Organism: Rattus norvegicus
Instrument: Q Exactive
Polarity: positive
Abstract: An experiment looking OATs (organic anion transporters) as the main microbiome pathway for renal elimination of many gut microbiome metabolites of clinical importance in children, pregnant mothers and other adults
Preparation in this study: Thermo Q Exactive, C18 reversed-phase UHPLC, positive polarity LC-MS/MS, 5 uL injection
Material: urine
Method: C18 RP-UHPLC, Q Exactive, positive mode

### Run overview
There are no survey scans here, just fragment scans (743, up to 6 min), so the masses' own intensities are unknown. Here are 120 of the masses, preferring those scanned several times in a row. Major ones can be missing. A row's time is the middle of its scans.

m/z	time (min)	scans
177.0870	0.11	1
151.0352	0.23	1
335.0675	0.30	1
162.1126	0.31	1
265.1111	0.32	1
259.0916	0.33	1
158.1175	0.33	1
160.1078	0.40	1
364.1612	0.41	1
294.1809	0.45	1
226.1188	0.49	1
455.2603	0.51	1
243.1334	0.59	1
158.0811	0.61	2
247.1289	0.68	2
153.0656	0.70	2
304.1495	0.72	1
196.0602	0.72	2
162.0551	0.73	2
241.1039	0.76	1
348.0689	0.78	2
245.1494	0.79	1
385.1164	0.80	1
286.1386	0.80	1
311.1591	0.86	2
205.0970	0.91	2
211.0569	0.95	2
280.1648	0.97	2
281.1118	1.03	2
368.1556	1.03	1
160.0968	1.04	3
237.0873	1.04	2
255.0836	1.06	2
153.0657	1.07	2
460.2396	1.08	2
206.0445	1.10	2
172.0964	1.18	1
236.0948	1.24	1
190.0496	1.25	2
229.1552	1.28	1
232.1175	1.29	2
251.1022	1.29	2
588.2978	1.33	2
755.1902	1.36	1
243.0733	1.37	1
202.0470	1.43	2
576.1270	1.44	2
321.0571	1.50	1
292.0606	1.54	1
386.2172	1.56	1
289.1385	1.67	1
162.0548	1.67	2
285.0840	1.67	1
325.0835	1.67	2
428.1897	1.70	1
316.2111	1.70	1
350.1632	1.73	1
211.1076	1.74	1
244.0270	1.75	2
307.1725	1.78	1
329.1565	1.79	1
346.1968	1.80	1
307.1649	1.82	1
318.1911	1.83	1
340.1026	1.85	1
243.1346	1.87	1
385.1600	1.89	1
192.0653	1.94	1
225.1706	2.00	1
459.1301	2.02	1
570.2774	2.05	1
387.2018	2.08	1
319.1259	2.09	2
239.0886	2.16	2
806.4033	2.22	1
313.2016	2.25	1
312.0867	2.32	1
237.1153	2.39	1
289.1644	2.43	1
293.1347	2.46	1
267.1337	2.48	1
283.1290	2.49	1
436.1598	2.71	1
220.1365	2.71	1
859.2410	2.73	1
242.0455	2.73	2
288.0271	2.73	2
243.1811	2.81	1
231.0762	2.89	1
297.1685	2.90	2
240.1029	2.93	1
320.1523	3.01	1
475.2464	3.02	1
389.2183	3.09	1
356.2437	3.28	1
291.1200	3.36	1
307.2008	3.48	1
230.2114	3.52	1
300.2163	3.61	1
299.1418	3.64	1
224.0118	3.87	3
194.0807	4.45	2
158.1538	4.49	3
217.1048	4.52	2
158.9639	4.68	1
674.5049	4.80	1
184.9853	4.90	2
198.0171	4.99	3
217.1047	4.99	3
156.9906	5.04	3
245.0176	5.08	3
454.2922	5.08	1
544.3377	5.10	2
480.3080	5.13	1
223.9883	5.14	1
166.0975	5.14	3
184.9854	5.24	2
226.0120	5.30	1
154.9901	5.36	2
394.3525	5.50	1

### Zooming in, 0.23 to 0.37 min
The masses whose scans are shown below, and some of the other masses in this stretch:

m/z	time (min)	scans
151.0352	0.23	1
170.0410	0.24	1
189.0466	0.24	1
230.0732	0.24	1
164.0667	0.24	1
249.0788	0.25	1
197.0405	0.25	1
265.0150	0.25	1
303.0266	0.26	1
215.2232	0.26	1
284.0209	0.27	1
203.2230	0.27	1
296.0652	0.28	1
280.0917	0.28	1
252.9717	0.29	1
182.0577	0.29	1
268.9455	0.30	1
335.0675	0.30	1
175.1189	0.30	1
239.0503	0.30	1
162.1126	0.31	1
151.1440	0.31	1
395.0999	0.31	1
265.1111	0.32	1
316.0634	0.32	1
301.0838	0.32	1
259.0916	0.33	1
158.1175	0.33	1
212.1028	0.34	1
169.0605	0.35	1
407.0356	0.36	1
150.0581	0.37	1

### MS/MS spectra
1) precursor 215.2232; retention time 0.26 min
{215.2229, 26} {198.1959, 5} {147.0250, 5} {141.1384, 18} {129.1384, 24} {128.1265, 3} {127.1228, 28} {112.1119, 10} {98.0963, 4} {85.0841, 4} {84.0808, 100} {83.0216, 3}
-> Likely formula C11H26N4 ([M+H]+, ion C11H27N4+). Likely class: Organonitrogen compounds.
Peak formulas, by exact mass:
- 215.2229 = C11H27N4+ precursor
- 198.1959 = C11H24N3+ (loss of NH3)
- 141.1384 = C8H17N2+ (loss of C3H10N2)
- 129.1384 = C7H17N2+ (loss of C4H10N2)
- 127.1228 = C7H15N2+ (loss of C4H12N2)
- 112.1119 = C7H14N+ (loss of C4H13N3)
- 98.0963 = C6H12N+ (loss of C5H15N3)
- 84.0808 = C5H10N+ (loss of C6H17N3)
Structure candidates for C11H26N4 [M+H]+, most likely first:
- C=NCCCNCCCCNCCCN 23%
- 1,4,8,12-tetrazacyclopentadecane, C1CNCCCNCCNCCCNC1 6%
- 1,4,7,11-tetrazacyclopentadecane, C1CCNCCNCCNCCCNC1 4%
- other 67%

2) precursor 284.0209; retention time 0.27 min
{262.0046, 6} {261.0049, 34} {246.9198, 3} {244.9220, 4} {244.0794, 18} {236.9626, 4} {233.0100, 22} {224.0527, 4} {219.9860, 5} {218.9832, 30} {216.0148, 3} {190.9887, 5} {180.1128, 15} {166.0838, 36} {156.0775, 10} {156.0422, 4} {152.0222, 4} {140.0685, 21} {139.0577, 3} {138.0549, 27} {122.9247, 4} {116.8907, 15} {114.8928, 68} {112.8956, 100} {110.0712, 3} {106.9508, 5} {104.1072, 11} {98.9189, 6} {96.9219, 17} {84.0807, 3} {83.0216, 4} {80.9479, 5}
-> Fragments with one fitting formula: 138.0549 C7H8NO2+.

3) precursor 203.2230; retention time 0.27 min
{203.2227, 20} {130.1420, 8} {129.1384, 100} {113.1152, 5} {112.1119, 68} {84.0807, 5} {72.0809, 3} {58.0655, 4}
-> C10H26N4, seen as [M+H]+. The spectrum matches Spermine, NCCCNCCCCNCCCN (MSI level 2). Compound class: Organic nitrogen compounds / Organonitrogen compounds.
Peak formulas, by exact mass:
- 203.2227 = C10H27N4+ precursor
- 129.1384 = C7H17N2+ from *CCCCNCCCN
- 84.0807 = C5H10N+
- 72.0809 = C4H10N+ (loss of C6H17N3)
- 58.0655 = C3H8N+ (loss of C7H19N3)

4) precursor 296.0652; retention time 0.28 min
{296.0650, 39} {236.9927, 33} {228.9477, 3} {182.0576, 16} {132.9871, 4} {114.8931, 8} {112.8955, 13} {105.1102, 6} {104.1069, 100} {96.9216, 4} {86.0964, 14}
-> Precursor loses C3H9N to 236.9927. Fragments with one fitting formula: 104.1069 C5H14NO+, 86.0964 C5H12N+.

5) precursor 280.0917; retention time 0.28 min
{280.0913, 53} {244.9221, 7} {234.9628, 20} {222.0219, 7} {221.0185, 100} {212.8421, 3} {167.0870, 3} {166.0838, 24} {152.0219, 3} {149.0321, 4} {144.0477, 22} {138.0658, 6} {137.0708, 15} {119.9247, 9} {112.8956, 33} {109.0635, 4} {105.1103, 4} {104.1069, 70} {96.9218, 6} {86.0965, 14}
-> Tentatively Glycero-3-phosphocholine, C[N+](C)(C)CCOP(=O)([O-])OCC(O)CO (C8H20NO6P, [M+Na]+). Likely class: Glycerophospholipids.
Peak formulas, by exact mass:
- 280.0913 = C8H20NNaO6P+ precursor
- 221.0185 = C5H11NaO6P+ (loss of C3H9N)
- 104.1069 = C5H14NO+ (loss of C3H6NaO5P)
- 86.0965 = C5H12N+ (loss of C3H8NaO6P)
Structure candidates for C8H20NO6P [M+Na]+, most likely first:
- Glycero-3-phosphocholine, C[N+](C)(C)CCOP(=O)([O-])OCC(O)CO 58%
- beta-glycerylphosphocholine, C[N+](C)(C)CCOP(=O)([O-])OC(CO)CO 7%
- other 35%

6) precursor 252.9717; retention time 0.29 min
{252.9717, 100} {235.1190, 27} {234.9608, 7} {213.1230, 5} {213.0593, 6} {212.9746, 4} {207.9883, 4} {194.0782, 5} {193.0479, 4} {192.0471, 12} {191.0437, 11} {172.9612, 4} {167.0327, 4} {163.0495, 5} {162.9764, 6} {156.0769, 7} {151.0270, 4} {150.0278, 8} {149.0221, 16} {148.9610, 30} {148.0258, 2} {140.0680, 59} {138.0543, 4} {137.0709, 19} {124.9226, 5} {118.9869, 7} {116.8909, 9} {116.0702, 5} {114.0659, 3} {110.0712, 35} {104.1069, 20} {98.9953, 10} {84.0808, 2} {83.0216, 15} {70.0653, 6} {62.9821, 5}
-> Precursor loses H2O to 234.9608.

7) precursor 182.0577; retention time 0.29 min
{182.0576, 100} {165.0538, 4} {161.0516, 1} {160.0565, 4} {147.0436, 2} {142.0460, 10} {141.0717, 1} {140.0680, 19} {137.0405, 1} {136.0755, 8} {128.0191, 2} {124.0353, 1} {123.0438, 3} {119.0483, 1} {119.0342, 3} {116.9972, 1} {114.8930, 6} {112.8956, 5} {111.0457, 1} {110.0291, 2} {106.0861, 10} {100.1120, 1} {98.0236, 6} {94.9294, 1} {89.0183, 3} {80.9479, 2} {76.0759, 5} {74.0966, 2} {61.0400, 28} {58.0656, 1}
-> Fragments with one fitting formula: 123.0438 C7H7O2+, 106.0861 C4H12NO2+, 98.0236 C4H4NO2+, 76.0759 C3H10NO+, 74.0966 C4H12N+.

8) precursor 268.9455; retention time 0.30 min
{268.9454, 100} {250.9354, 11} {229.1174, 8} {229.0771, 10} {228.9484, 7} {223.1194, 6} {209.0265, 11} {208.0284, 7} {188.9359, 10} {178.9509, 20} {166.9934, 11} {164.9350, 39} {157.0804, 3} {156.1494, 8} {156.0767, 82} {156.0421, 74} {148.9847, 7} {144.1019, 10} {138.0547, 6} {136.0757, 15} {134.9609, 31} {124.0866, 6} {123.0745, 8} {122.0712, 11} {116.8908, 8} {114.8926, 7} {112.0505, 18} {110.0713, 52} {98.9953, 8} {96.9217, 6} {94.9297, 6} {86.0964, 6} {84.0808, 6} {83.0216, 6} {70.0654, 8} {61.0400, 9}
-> Precursor loses H2O to 250.9354.

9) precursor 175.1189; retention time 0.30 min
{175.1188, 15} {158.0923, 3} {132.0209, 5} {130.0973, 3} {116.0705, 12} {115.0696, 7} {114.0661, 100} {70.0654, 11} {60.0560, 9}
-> [M+H]+ of C6H14N4O2, probably Arginine, NC(N)=NCCCC(N)C(=O)O. Likely class: Carboxylic acids and derivatives.
Peak formulas, by exact mass:
- 175.1188 = C6H15N4O2+ precursor
- 116.0705 = C5H10NO2+ from *CCCC(N)C(=O)O
- 114.0661 = C4H8N3O+ (loss of C2H7NO)
- 70.0654 = C4H8N+ (loss of C2H7N3O2)
Structure candidates for C6H14N4O2 [M+H]+, most likely first:
- Arginine, NC(N)=NCCCC(N)C(=O)O 87%
- other 13%

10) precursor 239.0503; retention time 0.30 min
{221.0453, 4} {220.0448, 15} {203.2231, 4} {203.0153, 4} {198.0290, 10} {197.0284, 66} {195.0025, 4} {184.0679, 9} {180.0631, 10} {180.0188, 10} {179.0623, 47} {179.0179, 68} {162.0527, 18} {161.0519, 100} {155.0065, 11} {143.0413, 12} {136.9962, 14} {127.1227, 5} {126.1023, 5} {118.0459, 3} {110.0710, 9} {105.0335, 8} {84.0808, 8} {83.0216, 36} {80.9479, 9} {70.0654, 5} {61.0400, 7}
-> Not annotated.

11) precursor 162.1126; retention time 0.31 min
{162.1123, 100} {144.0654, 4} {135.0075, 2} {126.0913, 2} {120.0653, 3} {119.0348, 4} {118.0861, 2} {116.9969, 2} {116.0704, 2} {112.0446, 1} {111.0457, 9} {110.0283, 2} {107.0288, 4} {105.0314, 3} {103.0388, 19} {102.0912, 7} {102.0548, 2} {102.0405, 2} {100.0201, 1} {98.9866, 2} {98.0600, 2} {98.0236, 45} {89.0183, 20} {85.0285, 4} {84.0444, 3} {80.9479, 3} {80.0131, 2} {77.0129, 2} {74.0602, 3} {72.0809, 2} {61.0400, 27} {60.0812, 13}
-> The ion is C7H16NO3+.

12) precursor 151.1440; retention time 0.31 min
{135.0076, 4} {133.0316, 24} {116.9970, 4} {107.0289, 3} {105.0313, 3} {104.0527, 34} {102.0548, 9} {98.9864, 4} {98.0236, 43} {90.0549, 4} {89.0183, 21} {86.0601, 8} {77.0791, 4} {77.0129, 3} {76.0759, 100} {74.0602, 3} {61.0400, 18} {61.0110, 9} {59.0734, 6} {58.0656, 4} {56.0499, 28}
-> The ion is C6H19N2O2+.
Peak formulas, by exact mass:
- 76.0759 = C3H10NO+ (loss of C3H9NO)
- 58.0656 = C3H8N+
- 56.0499 = C3H6N+

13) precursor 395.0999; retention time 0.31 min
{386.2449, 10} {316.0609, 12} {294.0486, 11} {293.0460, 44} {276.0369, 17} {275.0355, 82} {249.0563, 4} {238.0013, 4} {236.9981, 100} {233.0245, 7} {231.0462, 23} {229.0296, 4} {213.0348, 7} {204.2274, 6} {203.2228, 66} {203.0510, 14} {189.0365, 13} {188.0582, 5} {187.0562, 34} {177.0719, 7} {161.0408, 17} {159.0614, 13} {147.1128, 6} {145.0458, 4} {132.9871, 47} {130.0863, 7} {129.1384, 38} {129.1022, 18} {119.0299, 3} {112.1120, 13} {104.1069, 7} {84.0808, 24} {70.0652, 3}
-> Fragments with one fitting formula: 147.1128 C6H15N2O2+, 130.0863 C6H12NO2+, 129.1384 C7H17N2+, 129.1022 C6H13N2O+, 112.1120 C7H14N+, 104.1069 C5H14NO+, 84.0808 C5H10N+.

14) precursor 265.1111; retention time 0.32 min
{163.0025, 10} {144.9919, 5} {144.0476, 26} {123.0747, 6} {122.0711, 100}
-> The ion is C12H17N4OS+. Likely class: Diazines.
Peak formulas, by exact mass:
- 144.0476 = C6H10NOS+ (loss of C6H7N3)
- 122.0711 = C6H8N3+ (loss of C6H9NOS)

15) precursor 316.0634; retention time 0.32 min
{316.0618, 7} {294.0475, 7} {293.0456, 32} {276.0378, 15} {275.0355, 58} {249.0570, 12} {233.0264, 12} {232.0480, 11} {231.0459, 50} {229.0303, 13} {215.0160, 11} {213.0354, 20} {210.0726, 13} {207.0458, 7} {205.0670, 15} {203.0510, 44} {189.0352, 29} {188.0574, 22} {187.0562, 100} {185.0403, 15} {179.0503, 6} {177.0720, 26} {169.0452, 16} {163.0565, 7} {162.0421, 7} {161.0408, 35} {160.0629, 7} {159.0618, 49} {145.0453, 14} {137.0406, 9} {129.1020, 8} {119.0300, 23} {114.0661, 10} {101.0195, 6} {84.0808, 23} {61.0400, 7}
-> Best ion formula, uncertain: C10H15NNaO9+. This ion alone may not settle the call.

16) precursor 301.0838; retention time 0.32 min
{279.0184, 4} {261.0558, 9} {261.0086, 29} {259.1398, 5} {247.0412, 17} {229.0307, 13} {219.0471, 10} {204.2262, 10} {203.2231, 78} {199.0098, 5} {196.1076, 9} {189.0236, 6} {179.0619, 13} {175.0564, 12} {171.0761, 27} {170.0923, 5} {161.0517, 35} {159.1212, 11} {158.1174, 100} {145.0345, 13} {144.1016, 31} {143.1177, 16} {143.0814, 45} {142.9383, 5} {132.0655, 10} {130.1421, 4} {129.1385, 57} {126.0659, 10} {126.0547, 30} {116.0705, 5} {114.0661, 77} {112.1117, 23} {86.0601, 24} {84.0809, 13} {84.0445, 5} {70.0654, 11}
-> Fragments with one fitting formula: 171.0761 C7H11N2O3+, 158.1174 C8H16NO2+, 144.1016 C7H14NO2+, 143.1177 C7H15N2O+, 143.0814 C6H11N2O2+, 132.0655 C5H10NO3+, 126.0547 C6H8NO2+, 112.1117 C7H14N+, 86.0601 C4H8NO+, 84.0809 C5H10N+, 70.0654 C4H8N+.

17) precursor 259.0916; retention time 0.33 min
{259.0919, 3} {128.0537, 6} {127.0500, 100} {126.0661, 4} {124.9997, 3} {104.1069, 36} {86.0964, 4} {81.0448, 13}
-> Likely formula C10H14N2O6 ([M+H]+, ion C10H15N2O6+).
Peak formulas, by exact mass:
- 259.0919 = C10H15N2O6+ precursor
- 127.0500 = C5H7N2O2+ (loss of C5H8O4)
- 81.0448 = C4H5N2+ (loss of C6H10O6)
Structure candidates for C10H14N2O6 [M+H]+, most likely first:
- Imidazoleacetic acid riboside, O=C(O)Cc1cn(C2OC(CO)C(O)C2O)cn1 35%
- O=C(O)Cc1cncn1C1OC(CO)C(O)C1O 5%
- other 60%

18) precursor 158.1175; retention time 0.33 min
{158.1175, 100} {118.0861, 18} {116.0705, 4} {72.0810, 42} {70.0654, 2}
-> Best ion formula, uncertain: C8H16NO2+.
Peak formulas, by exact mass:
- 158.1175 = C8H16NO2+ precursor
- 118.0861 = C5H12NO2+ (loss of C3H4)
- 116.0705 = C5H10NO2+ (loss of C3H6)
- 72.0810 = C4H10N+ (loss of C4H6O2)
- 70.0654 = C4H8N+ (loss of C4H8O2)

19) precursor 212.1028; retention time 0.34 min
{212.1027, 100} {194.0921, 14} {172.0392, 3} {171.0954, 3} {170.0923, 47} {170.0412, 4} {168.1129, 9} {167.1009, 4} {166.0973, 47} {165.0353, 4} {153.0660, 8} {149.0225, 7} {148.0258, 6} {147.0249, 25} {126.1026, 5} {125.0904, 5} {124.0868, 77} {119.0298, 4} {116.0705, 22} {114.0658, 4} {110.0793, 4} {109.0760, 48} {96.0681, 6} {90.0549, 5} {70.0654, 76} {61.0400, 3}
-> Likely formula C9H13N3O3 ([M+H]+, ion C9H14N3O3+). Likely class: Carboxylic acids and derivatives.
Peak formulas, by exact mass:
- 212.1027 = C9H14N3O3+ precursor
- 194.0921 = C9H12N3O2+ (loss of H2O)
- 170.0923 = C7H12N3O2+ (loss of C2H2O)
- 168.1129 = C8H14N3O+ (loss of CO2)
- 166.0973 = C8H12N3O+ (loss of CH2O2)
- 153.0660 = C7H9N2O2+ (loss of C2H5NO)
- 126.1026 = C6H12N3+ (loss of C3H2O3)
- 124.0868 = C6H10N3+ (loss of C3H4O3)
- 116.0705 = C5H10NO2+ (loss of C4H4N2O)
- 114.0658 = C4H8N3O+ (loss of C5H6O2)
- 109.0760 = C6H9N2+ (loss of C3H5NO3)
- 90.0549 = C3H8NO2+ (loss of C6H6N2O)
- 70.0654 = C4H8N+ (loss of C5H6N2O3)
Structure candidates for C9H13N3O3 [M+H]+, most likely first:
- N-Acetyl-1-methyl-histidine, CC(=O)NC(Cc1cn(C)cn1)C(=O)O 7%
- N-Acetyl-3-methylhistidine, CC(=O)NC(Cc1cncn1C)C(=O)O 5%
- other 88%

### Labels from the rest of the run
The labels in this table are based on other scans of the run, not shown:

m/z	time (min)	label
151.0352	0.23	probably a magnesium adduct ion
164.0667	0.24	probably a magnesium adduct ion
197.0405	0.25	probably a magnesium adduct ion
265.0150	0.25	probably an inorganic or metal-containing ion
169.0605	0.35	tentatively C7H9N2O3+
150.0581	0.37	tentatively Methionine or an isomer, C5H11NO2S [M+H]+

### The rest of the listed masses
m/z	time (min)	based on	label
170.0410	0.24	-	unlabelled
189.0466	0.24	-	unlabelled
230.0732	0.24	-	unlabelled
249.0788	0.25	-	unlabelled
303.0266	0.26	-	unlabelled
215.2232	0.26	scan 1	probably C11H26N4 [M+H]+
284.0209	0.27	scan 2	unlabelled
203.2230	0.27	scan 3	putatively Spermine, C10H26N4 [M+H]+
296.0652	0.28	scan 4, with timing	probably [M+K]+ of the molecule that gives 280.0917 (tentatively Glycero-3-phosphocholine)
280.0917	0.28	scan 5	tentatively Glycero-3-phosphocholine, C8H20NO6P [M+Na]+
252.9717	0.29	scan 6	unlabelled
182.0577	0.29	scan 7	unlabelled
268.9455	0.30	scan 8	unlabelled
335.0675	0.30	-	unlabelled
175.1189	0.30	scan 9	likely Arginine, C6H14N4O2 [M+H]+
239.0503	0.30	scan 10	unlabelled
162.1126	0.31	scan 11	probably C7H16NO3+
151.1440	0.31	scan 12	C6H19N2O2+
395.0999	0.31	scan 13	unlabelled
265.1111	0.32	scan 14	C12H17N4OS+
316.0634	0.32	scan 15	tentatively C10H15NNaO9+
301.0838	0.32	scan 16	unlabelled
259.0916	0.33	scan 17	probably C10H14N2O6 [M+H]+
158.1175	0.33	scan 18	tentatively C8H16NO2+
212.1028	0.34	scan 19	probably C9H13N3O3 [M+H]+
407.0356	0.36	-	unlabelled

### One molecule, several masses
- At 0.28 min, 2 masses probably come from one molecule, tentatively Glycero-3-phosphocholine (C8H20NO6P): 280.0917 [M+Na]+ and 296.0652 [M+K]+.